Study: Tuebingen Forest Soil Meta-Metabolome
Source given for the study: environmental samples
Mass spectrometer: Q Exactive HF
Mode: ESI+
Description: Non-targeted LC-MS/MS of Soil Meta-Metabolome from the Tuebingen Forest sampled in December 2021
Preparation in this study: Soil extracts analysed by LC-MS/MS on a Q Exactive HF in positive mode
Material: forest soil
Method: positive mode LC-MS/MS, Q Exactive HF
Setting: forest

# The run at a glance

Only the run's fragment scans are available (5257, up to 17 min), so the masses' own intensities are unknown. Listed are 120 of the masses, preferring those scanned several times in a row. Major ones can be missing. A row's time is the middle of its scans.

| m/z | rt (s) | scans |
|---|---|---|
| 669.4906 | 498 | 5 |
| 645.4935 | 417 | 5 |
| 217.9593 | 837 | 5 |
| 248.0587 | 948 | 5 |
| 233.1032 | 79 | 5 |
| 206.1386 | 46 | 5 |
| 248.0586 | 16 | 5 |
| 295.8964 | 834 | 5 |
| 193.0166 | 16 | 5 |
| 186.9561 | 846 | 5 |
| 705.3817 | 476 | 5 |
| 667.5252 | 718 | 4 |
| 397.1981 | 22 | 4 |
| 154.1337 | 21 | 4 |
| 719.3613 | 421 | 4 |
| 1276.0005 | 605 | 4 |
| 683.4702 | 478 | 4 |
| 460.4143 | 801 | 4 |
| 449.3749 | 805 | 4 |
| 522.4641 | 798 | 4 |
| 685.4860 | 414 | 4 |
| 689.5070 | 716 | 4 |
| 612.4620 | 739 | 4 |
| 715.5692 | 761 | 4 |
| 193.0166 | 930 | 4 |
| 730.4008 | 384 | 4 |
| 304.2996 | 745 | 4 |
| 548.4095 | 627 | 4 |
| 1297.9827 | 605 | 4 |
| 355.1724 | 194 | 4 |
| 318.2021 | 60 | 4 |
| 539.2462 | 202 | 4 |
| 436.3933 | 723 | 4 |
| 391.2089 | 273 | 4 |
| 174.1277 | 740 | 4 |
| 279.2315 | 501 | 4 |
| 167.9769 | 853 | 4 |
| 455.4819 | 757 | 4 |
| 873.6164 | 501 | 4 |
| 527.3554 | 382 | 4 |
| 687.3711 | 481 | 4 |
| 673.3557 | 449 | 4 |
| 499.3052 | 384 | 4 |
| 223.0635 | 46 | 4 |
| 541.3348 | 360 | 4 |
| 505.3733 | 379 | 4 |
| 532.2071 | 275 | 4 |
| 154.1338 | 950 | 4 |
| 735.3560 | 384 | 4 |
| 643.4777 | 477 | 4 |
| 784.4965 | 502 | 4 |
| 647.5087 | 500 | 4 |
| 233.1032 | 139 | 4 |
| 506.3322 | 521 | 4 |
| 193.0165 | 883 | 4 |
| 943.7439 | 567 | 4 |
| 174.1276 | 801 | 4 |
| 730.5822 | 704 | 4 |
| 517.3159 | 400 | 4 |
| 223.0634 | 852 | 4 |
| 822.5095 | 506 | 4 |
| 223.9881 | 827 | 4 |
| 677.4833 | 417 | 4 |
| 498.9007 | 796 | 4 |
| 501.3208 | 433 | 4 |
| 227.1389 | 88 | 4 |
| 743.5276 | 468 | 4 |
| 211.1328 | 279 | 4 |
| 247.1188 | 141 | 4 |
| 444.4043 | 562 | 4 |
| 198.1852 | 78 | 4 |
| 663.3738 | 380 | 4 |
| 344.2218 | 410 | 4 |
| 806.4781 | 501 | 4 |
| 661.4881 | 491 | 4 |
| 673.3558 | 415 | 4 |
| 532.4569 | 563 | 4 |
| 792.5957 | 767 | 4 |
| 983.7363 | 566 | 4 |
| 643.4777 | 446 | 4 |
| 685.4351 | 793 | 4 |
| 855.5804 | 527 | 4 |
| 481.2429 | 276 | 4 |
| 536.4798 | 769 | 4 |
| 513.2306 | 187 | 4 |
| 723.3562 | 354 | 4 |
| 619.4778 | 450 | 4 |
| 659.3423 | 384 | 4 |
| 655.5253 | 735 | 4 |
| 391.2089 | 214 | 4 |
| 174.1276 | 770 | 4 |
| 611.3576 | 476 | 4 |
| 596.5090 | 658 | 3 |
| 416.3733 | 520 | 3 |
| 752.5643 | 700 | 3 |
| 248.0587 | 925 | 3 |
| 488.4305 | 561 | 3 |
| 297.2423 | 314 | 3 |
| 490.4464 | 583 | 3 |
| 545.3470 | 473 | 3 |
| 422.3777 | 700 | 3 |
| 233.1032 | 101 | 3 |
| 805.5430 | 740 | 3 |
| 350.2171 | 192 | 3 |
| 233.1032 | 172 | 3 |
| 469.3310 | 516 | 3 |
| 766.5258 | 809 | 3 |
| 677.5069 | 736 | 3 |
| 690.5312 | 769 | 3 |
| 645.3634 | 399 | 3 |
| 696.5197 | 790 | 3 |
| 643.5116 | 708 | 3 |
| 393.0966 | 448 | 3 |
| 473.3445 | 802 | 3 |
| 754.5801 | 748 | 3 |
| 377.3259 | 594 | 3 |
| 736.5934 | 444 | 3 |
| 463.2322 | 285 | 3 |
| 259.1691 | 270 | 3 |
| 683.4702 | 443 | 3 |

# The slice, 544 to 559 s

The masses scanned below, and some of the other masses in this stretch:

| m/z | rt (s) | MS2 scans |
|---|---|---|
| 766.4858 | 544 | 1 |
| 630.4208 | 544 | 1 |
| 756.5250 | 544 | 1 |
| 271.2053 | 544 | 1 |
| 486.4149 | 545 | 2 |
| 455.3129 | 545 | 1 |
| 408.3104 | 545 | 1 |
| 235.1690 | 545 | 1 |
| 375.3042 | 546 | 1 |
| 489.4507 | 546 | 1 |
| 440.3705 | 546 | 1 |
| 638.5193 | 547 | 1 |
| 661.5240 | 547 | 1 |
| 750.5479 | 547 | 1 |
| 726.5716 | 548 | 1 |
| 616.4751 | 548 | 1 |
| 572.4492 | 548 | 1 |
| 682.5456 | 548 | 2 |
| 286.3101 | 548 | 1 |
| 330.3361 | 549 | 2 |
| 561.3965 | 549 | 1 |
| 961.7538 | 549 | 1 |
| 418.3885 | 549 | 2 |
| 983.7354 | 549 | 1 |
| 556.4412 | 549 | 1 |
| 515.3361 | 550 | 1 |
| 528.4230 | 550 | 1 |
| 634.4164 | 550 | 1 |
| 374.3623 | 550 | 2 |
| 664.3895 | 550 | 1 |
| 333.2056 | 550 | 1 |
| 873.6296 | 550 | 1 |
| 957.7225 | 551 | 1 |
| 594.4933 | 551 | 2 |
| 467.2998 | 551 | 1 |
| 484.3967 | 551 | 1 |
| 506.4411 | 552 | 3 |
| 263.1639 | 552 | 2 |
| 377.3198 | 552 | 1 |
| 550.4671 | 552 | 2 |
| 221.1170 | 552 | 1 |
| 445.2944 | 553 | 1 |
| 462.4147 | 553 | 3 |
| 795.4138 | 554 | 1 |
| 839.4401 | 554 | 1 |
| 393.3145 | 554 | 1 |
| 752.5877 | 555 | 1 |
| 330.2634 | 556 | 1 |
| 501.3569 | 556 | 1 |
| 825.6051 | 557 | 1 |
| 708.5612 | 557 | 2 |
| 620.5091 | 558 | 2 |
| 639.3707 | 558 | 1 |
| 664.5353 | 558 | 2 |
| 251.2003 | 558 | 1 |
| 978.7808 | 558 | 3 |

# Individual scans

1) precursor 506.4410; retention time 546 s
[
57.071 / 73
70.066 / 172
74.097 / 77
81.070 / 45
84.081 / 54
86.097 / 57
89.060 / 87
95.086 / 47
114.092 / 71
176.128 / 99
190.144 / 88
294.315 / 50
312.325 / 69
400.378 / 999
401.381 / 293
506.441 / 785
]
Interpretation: Best ion formula, uncertain: C28H60NO6+.
Ranked candidates for C28H59NO6 [M+H]+: CCCCCCCCCCCCCCCCN(CCOCCOCCO)CCOCCOCCO 0.14; other 0.86
Assigned peaks: 506.441 precursor; 400.378 C24H50NO3+ loss of C4H10O3; 190.144 C9H20NO3+; 176.128 C8H18NO3+; 114.092 C6H12NO+; 95.086 C7H11+; 86.097 C5H12N+; 84.081 C5H10N+; 81.070 C6H9+; 74.097 C4H12N+; 70.066 C4H8N+; 57.071 C4H9+

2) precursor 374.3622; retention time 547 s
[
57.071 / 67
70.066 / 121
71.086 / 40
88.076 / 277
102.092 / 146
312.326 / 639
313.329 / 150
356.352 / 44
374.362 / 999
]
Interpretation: Tentatively 2-[hexadecyl-[2-(2-hydroxyethoxy)ethyl]amino]ethanol, CCCCCCCCCCCCCCCCN(CCO)CCOCCO or a related isomer (C22H47NO3, [M+H]+).
Assigned peaks: 374.362 precursor; 356.352 C22H46NO2+ loss of H2O; 312.326 C20H42NO+ loss of C2H6O2; 102.092 C5H12NO+; 88.076 C4H10NO+; 71.086 C5H11+; 70.066 C4H8N+; 57.071 C4H9+

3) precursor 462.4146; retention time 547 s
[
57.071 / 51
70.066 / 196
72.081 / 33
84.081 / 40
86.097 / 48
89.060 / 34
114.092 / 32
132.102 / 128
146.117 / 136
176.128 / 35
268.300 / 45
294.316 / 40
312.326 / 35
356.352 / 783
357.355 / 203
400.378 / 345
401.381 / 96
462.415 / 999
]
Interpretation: C26H56NO5+; most likely C26H55NO5 as [M+H]+. No structure assigned.
Ranked candidates for C26H55NO5 [M+H]+: CCCCCCCCCCCCCCCCN(CCOCCO)CCOCCOCCO (in silico) 0.22; other 0.78
Assigned peaks: 462.415 precursor; 400.378 C24H50NO3+ loss of C2H6O2; 356.352 C22H46NO2+ loss of C4H10O3; 312.326 C20H42NO+ loss of C6H14O4; 268.300 C18H38N+ loss of C8H18O5; 176.128 C8H18NO3+; 146.117 C7H16NO2+; 132.102 C6H14NO2+; 114.092 C6H12NO+; 86.097 C5H12N+; 84.081 C5H10N+; 72.081 C4H10N+; 70.066 C4H8N+; 57.071 C4H9+

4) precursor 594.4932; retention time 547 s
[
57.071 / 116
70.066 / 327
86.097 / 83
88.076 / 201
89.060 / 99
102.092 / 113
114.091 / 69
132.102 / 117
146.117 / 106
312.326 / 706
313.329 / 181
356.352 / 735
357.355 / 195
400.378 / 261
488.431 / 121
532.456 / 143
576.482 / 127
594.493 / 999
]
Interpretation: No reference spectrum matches. Formula: undetermined. Small ions: 146.117 C7H16NO2+, 132.102 C6H14NO2+, 114.091 C6H12NO+, 102.092 C5H12NO+, 89.060 C4H9O2+, 88.076 C4H10NO+, 86.097 C5H12N+.

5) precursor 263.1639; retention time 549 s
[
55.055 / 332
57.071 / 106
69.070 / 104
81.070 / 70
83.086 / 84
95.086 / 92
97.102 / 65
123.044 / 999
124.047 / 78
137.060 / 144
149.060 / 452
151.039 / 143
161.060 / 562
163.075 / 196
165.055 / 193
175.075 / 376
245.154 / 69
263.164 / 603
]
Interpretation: Composition C16H23O3+; not identified further.
Assigned peaks: 263.164 precursor; 245.154 C16H21O2+ loss of H2O; 175.075 C11H11O2+ loss of C5H12O; 165.055 C9H9O3+ loss of C7H14; 163.075 C10H11O2+ loss of C6H12O; 161.060 C10H9O2+ loss of C6H14O; 151.039 C8H7O3+ loss of C8H16; 149.060 C9H9O2+ loss of C7H14O; 137.060 C8H9O2+ loss of C8H14O; 123.044 C7H7O2+ loss of C9H16O; 97.102 C7H13+ loss of C9H10O3; 95.086 C7H11+ loss of C9H12O3; 83.086 C6H11+ loss of C10H12O3; 81.070 C6H9+ loss of C10H14O3; 69.070 C5H9+ loss of C11H14O3; 57.071 C4H9+; 55.055 C4H7+

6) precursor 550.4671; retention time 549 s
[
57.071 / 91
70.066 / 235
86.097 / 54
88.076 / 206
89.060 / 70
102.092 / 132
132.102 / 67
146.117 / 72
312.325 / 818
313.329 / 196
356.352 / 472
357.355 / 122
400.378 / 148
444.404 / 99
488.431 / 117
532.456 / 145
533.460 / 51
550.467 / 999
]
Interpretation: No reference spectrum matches. Ranked ion formulas (unconfirmed): C30H64NO7+, score 0.87. Top candidate: [M+H]+ of C30H63NO7. If C30H64NO7+: peaks explained: 532.456 C30H62NO6+, 488.431 C28H58NO5+, 444.404 C26H54NO4+, 400.378 C24H50NO3+, 356.352 C22H46NO2+, 312.325 C20H42NO+, 146.117 C7H16NO2+, 132.102 C6H14NO2+, 102.092 C5H12NO+, 88.076 C4H10NO+, 86.097 C5H12N+, 70.066 C4H8N+, 57.071 C4H9+. Mass differences fit H2O to 532.456.

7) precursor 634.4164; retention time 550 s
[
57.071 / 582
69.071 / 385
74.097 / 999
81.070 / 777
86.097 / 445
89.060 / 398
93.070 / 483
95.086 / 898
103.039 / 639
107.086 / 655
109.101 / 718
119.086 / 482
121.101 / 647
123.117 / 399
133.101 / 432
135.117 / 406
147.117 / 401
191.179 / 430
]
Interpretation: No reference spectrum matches. Formula: undetermined. Small ions: 119.086 C9H11+, 109.101 C8H13+, 107.086 C8H11+, 103.039 C4H7O3+, 95.086 C7H11+, 93.070 C7H9+, 89.060 C4H9O2+, 86.097 C5H12N+, 81.070 C6H9+.

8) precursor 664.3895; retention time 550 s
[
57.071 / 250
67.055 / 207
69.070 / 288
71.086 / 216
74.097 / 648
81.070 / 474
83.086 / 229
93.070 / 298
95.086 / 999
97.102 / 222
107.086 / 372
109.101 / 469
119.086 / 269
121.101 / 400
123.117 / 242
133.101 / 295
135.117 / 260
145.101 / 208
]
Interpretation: Best ion formula, uncertain: C32H58NO13+.
Assigned peaks: 119.086 C9H11+; 109.101 C8H13+; 107.086 C8H11+; 97.102 C7H13+; 95.086 C7H11+; 93.070 C7H9+; 83.086 C6H11+; 81.070 C6H9+; 71.086 C5H11+; 69.070 C5H9+; 67.055 C5H7+; 57.071 C4H9+

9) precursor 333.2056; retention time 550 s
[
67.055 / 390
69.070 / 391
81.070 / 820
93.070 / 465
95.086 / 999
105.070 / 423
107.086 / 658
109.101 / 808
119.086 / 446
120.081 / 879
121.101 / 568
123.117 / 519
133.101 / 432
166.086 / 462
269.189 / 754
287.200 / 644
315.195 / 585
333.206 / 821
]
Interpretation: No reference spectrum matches. Formula: undetermined. Mass differences fit H2O to 315.195, CH2O2 to 287.200, CH2O2 + H2O to 269.189. Small ions: 120.081 C8H10N+, 119.086 C9H11+, 109.101 C8H13+, 107.086 C8H11+, 105.070 C8H9+, 95.086 C7H11+, 93.070 C7H9+, 81.070 C6H9+, 69.070 C5H9+.

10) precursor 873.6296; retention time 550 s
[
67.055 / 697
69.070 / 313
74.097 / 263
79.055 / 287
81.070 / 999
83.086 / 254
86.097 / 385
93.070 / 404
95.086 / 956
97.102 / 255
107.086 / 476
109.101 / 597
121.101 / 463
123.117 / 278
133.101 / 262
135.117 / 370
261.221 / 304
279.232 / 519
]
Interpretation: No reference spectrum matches. Formula: undetermined. Small ions: 109.101 C8H13+, 107.086 C8H11+, 97.102 C7H13+, 95.086 C7H11+, 93.070 C7H9+, 86.097 C5H12N+, 83.086 C6H11+, 81.070 C6H9+, 79.055 C6H7+.

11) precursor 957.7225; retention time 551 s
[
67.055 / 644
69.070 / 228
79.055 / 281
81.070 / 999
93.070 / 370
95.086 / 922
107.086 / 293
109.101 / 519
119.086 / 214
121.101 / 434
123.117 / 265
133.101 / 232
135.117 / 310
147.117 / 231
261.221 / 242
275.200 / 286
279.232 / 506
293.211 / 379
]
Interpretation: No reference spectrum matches. Formula: undetermined. Small ions: 119.086 C9H11+, 109.101 C8H13+, 107.086 C8H11+, 95.086 C7H11+, 93.070 C7H9+, 81.070 C6H9+, 79.055 C6H7+.

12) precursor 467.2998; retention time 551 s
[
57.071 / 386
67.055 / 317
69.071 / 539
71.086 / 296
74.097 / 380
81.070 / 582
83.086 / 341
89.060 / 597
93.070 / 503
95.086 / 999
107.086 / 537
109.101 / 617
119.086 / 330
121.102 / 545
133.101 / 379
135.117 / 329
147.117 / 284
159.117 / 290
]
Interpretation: Best ion formula, uncertain: C26H43O7+. This ion alone may not settle the call.
Assigned peaks: 119.086 C9H11+; 109.101 C8H13+; 107.086 C8H11+; 95.086 C7H11+; 93.070 C7H9+; 83.086 C6H11+; 81.070 C6H9+; 71.086 C5H11+; 69.071 C5H9+; 67.055 C5H7+; 57.071 C4H9+

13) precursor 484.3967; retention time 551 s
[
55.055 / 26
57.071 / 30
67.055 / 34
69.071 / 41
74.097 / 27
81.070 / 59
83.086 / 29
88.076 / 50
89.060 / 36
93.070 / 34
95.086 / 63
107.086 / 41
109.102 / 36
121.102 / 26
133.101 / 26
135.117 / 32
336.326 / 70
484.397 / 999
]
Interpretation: Comes out with scan 3, and the two masses fit one molecule, C26H55NO5, as [M+H]+ there and [M+Na]+ here. From this scan alone: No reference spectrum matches. Formula: undetermined. Small ions: 109.102 C8H13+, 107.086 C8H11+, 95.086 C7H11+, 93.070 C7H9+, 89.060 C4H9O2+, 88.076 C4H10NO+, 83.086 C6H11+, 81.070 C6H9+.

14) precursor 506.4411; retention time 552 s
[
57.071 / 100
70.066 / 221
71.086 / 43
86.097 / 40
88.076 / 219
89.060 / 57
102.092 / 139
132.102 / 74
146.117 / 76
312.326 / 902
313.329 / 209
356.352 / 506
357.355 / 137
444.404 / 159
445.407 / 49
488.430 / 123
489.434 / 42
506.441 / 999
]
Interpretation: Best ion formula, uncertain: C28H60NO6+.
Assigned peaks: 506.441 precursor; 488.430 C28H58NO5+ loss of H2O; 444.404 C26H54NO4+ loss of C2H6O2; 356.352 C22H46NO2+ loss of C6H14O4; 312.326 C20H42NO+ loss of C8H18O5; 146.117 C7H16NO2+; 132.102 C6H14NO2+; 102.092 C5H12NO+; 88.076 C4H10NO+; 86.097 C5H12N+; 71.086 C5H11+; 70.066 C4H8N+; 57.071 C4H9+

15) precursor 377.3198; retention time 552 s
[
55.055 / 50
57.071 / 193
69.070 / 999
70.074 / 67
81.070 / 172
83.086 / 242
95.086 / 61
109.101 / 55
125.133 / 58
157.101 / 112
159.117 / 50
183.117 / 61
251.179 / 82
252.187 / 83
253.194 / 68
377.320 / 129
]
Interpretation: C28H41+; most likely C28H44O2 as [M+H-2H2O]+. No structure assigned. Class: Steroids and steroid derivatives.
Ranked candidates for C28H44O2 [M+H-2H2O]+: 5,6-Epoxyergosterol, CC(C)C(C)C=CC(C)C1CCC2C3=CC4OC45CC(O)CCC5(C)C3CCC21C 0.10; CC(C)C(C)C=CC(C)C1CCC2C3=CCC4(O)CC(O)CCC4(C)C3=CCC21C (in silico) 0.04; CC(C)C(C)C=CC(C)C1CCC2C3=CC(O)C4=CC(O)CCC4(C)C3CCC21C (in silico) 0.04; other 0.82
Assigned peaks: 377.320 precursor; 251.179 C19H23+ loss of C9H18; 183.117 C14H15+ loss of C14H26; 157.101 C12H13+; 125.133 C9H17+; 109.101 C8H13+; 95.086 C7H11+; 83.086 C6H11+; 81.070 C6H9+; 69.070 C5H9+; 57.071 C4H9+; 55.055 C4H7+

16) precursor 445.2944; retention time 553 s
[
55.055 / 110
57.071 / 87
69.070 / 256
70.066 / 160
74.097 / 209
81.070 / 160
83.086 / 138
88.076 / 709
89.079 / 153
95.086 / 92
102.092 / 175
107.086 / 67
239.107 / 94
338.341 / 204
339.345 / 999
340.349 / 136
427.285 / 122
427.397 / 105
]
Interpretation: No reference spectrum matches. Formula: undetermined. Mass differences fit H2O to 427.285. Small ions: 107.086 C8H11+, 102.092 C5H12NO+, 95.086 C7H11+, 88.076 C4H10NO+, 83.086 C6H11+, 81.070 C6H9+.

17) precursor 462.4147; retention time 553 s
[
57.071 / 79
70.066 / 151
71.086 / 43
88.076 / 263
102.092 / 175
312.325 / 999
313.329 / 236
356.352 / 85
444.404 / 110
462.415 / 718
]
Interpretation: Tentatively CCCCCCCCCCCCCCCCN(CCO)CCOCCOCCOCCO or a related isomer (C26H55NO5, [M+H]+). Class: Organonitrogen compounds.
Assigned peaks: 462.415 precursor; 444.404 C26H54NO4+ loss of H2O; 312.325 C20H42NO+ loss of C6H14O4; 102.092 C5H12NO+; 88.076 C4H10NO+; 71.086 C5H11+; 70.066 C4H8N+; 57.071 C4H9+

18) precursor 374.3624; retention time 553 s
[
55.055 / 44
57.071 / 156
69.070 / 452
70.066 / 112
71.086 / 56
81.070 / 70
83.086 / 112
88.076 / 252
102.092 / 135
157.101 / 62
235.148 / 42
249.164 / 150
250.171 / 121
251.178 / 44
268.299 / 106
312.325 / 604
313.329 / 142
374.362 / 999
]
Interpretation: Best ion formula, uncertain: C22H48NO3+.
Ranked candidates for C22H44O3 [M+NH4]+: 9-hydroxydocosanoic acid, CCCCCCCCCCCCCC(O)CCCCCCCC(=O)O 0.20; 14-hydroxydocosanoic acid, CCCCCCCCC(O)CCCCCCCCCCCCC(=O)O 0.06; other 0.74
Assigned peaks: 374.362 precursor; 312.325 C20H42NO+ loss of C2H6O2; 268.299 C18H38N+ loss of C4H10O3; 102.092 C5H12NO+; 88.076 C4H10NO+; 83.086 C6H11+; 81.070 C6H9+; 71.086 C5H11+; 70.066 C4H8N+; 69.070 C5H9+; 57.071 C4H9+; 55.055 C4H7+

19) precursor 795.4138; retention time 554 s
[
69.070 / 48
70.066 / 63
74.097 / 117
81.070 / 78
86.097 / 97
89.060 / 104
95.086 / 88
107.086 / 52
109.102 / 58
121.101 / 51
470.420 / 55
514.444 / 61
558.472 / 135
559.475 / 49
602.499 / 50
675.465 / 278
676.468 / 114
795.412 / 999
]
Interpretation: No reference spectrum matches. Formula: undetermined. Small ions: 109.102 C8H13+, 107.086 C8H11+, 95.086 C7H11+, 89.060 C4H9O2+, 86.097 C5H12N+, 81.070 C6H9+.

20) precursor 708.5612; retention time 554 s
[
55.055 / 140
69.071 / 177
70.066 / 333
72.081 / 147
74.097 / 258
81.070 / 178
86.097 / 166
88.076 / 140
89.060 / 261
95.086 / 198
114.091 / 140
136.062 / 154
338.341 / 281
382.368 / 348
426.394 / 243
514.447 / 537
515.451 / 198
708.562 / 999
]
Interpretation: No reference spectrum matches. Formula: undetermined. Small ions: 136.062 C5H6N5+, 114.091 C6H12NO+, 95.086 C7H11+, 89.060 C4H9O2+, 88.076 C4H10NO+, 86.097 C5H12N+, 81.070 C6H9+.

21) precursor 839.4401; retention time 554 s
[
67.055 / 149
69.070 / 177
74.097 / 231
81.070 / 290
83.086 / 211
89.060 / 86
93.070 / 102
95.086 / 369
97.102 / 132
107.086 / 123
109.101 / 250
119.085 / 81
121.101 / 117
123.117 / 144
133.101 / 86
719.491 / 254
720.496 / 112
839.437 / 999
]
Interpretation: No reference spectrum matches. Formula: undetermined. Small ions: 119.085 C9H11+, 109.101 C8H13+, 107.086 C8H11+, 97.102 C7H13+, 95.086 C7H11+, 93.070 C7H9+, 89.060 C4H9O2+, 83.086 C6H11+, 81.070 C6H9+.

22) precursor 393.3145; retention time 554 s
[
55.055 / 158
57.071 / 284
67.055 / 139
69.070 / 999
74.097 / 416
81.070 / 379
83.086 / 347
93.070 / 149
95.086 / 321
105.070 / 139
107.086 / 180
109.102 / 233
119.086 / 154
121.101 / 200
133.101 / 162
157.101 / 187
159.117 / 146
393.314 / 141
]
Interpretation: Best ion formula, uncertain: C28H41O+.
Assigned peaks: 393.314 precursor; 157.101 C12H13+; 119.086 C9H11+; 109.102 C8H13+; 107.086 C8H11+; 105.070 C8H9+; 95.086 C7H11+; 93.070 C7H9+; 83.086 C6H11+; 81.070 C6H9+; 69.070 C5H9+; 67.055 C5H7+; 57.071 C4H9+; 55.055 C4H7+

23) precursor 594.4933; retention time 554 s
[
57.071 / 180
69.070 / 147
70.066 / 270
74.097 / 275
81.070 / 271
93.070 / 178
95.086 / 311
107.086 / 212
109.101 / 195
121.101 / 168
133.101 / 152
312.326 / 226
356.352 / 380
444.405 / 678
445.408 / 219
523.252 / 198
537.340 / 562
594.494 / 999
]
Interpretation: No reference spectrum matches. Formula: undetermined. Small ions: 109.101 C8H13+, 107.086 C8H11+, 95.086 C7H11+, 93.070 C7H9+, 81.070 C6H9+.

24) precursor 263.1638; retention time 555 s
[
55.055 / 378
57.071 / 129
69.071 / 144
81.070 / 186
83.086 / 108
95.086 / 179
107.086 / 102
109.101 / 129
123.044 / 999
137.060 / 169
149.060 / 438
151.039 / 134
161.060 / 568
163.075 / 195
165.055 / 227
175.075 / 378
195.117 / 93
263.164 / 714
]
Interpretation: Composition C16H23O3+; not identified further.
Assigned peaks: 263.164 precursor; 195.117 C15H15+; 175.075 C11H11O2+ loss of C5H12O; 165.055 C9H9O3+ loss of C7H14; 163.075 C10H11O2+ loss of C6H12O; 161.060 C10H9O2+ loss of C6H14O; 151.039 C8H7O3+ loss of C8H16; 149.060 C9H9O2+ loss of C7H14O; 137.060 C8H9O2+ loss of C8H14O; 123.044 C7H7O2+ loss of C9H16O; 109.101 C8H13+ loss of C8H10O3; 107.086 C8H11+ loss of C8H12O3; 95.086 C7H11+ loss of C9H12O3; 83.086 C6H11+ loss of C10H12O3; 81.070 C6H9+ loss of C10H14O3; 69.071 C5H9+ loss of C11H14O3; 57.071 C4H9+; 55.055 C4H7+

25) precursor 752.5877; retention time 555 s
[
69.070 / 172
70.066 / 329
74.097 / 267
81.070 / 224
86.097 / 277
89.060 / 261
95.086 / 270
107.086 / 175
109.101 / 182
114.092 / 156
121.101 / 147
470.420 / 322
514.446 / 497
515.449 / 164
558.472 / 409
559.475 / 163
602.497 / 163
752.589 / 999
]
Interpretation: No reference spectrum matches. Formula: undetermined. Small ions: 114.092 C6H12NO+, 109.101 C8H13+, 107.086 C8H11+, 95.086 C7H11+, 89.060 C4H9O2+, 86.097 C5H12N+, 81.070 C6H9+.

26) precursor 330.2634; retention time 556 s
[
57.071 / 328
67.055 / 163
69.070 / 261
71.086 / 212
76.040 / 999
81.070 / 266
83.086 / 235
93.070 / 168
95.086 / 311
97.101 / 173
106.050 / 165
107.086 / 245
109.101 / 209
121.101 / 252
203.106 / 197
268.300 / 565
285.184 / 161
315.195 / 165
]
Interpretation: C18H36NO4+; most likely C18H35NO4 as [M+H]+. No structure assigned.
Ranked candidates for C18H35NO4 [M+H]+: Ser-C15:0, CCCCCCCCCCCCCCC(=O)NC(CO)C(=O)O (in silico) 0.08; 3-hydroxyhexadecanoyl glycine, CCCCCCCCCCCCCC(O)CC(=O)NCC(=O)O 0.04; CCCCCCCCCCCCCCC(O)C(=O)NCC(=O)O (in silico) 0.03; other 0.85
Assigned peaks: 109.101 C8H13+; 107.086 C8H11+; 106.050 C3H8NO3+; 97.101 C7H13+; 95.086 C7H11+; 93.070 C7H9+; 83.086 C6H11+; 81.070 C6H9+; 76.040 C2H6NO2+; 71.086 C5H11+; 69.070 C5H9+; 67.055 C5H7+; 57.071 C4H9+

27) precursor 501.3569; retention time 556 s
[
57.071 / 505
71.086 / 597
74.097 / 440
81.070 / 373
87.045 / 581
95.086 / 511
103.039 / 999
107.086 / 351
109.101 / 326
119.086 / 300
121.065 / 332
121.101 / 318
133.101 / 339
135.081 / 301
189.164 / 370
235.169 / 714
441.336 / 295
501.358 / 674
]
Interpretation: Best ion formula, uncertain: C31H49O5+.
Assigned peaks: 501.358 precursor; 441.336 C29H45O3+ loss of C2H4O2; 235.169 C15H23O2+; 189.164 C14H21+; 135.081 C9H11O+; 121.065 C8H9O+; 119.086 C9H11+; 109.101 C8H13+; 107.086 C8H11+; 103.039 C4H7O3+; 95.086 C7H11+; 87.045 C4H7O2+; 81.070 C6H9+; 71.086 C5H11+; 57.071 C4H9+

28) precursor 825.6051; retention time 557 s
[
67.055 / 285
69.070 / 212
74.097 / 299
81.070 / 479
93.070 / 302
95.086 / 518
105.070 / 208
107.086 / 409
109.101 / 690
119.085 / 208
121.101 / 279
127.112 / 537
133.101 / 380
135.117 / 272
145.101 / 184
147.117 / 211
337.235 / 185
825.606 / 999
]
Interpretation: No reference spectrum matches. Formula: undetermined. Small ions: 127.112 C8H15O+, 119.085 C9H11+, 109.101 C8H13+, 107.086 C8H11+, 105.070 C8H9+, 95.086 C7H11+, 93.070 C7H9+, 81.070 C6H9+, 74.097 C4H12N+.

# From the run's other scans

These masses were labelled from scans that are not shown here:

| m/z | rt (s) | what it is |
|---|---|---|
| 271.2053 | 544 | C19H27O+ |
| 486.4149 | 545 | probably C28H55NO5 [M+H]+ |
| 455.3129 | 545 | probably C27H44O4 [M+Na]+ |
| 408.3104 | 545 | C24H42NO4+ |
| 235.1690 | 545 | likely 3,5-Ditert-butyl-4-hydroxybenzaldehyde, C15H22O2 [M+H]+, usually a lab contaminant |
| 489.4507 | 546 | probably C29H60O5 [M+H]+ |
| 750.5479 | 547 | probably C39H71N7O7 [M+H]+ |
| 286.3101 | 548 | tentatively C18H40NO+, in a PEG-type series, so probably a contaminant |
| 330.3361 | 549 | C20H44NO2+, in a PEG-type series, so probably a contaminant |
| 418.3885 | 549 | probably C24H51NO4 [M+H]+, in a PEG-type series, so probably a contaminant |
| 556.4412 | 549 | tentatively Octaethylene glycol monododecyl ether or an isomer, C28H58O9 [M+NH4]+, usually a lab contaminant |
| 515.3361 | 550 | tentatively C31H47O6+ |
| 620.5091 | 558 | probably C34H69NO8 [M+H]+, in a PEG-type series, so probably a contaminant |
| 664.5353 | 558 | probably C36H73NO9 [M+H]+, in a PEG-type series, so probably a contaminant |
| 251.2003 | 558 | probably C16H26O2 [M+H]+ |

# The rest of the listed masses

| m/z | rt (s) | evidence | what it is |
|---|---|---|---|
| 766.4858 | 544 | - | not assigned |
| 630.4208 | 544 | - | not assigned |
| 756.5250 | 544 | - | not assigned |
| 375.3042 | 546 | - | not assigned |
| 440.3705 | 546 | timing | probably [M+Na]+ of the molecule that gives 418.3885 (C24H51NO4), in a PEG-type series, so probably a contaminant |
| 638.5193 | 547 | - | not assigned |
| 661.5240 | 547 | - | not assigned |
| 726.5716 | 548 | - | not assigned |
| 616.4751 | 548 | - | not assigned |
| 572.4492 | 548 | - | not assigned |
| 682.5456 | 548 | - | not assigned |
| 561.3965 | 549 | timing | probably [M+Na]+ of the molecule that gives 556.4412 (tentatively Octaethylene glycol monododecyl ether or an isomer), usually a lab contaminant |
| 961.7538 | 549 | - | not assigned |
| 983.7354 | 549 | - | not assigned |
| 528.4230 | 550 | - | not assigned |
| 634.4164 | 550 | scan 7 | not assigned |
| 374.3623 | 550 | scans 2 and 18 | tentatively 2-[hexadecyl-[2-(2-hydroxyethoxy)ethyl]amino]ethanol or an isomer, C22H47NO3 [M+H]+, usually a lab contaminant |
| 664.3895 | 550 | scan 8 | tentatively C32H58NO13+ |
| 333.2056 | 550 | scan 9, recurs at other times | not assigned (perhaps background, or a peak's tail) |
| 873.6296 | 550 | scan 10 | not assigned |
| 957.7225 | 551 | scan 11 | not assigned |
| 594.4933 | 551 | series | probably an ethoxylated polymer, in a series with steps of C2H4O |
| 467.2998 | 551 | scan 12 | tentatively C26H43O7+ |
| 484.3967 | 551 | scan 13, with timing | probably [M+Na]+ of the molecule that gives 462.4147 (tentatively CCCCCCCCCCCCCCCCN(CCO)CCOCCOCCOCCO or an isomer), usually a lab contaminant |
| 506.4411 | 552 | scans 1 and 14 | tentatively C28H60NO6+, in a PEG-type series, so probably a contaminant |
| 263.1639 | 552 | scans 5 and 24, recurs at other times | C16H23O3+ (perhaps background, or a peak's tail) |
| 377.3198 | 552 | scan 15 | probably C28H44O2 [M+H-2H2O]+ |
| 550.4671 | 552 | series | probably an ethoxylated polymer, in a series with steps of C2H4O |
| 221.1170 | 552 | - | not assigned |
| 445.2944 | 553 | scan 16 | not assigned |
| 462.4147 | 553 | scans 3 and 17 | tentatively CCCCCCCCCCCCCCCCN(CCO)CCOCCOCCOCCO or an isomer, C26H55NO5 [M+H]+, usually a lab contaminant |
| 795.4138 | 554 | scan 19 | not assigned |
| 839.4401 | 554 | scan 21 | not assigned |
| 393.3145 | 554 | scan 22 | tentatively C28H41O+ |
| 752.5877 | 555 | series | probably an ethoxylated polymer, in a series with steps of C2H4O |
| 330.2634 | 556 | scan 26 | probably C18H35NO4 [M+H]+ |
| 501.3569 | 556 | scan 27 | tentatively C31H49O5+ |
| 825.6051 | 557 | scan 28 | not assigned |
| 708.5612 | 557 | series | probably an ethoxylated polymer, in a series with steps of C2H4O |
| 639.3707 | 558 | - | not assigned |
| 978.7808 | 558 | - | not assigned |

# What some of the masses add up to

- At 549 s, 2 masses probably come from one molecule, C24H51NO4, in a PEG-type series, so probably a contaminant: 418.3885 [M+H]+ and 440.3705 [M+Na]+.
- At 549 s, 2 masses probably come from one molecule, tentatively Octaethylene glycol monododecyl ether or an isomer (C28H58O9), usually a lab contaminant: 556.4412 [M+NH4]+ and 561.3965 [M+Na]+.
- At 553 s, 2 masses probably come from one molecule, tentatively CCCCCCCCCCCCCCCCN(CCO)CCOCCOCCOCCO or an isomer (C26H55NO5), usually a lab contaminant: 462.4147 [M+H]+ and 484.3967 [M+Na]+.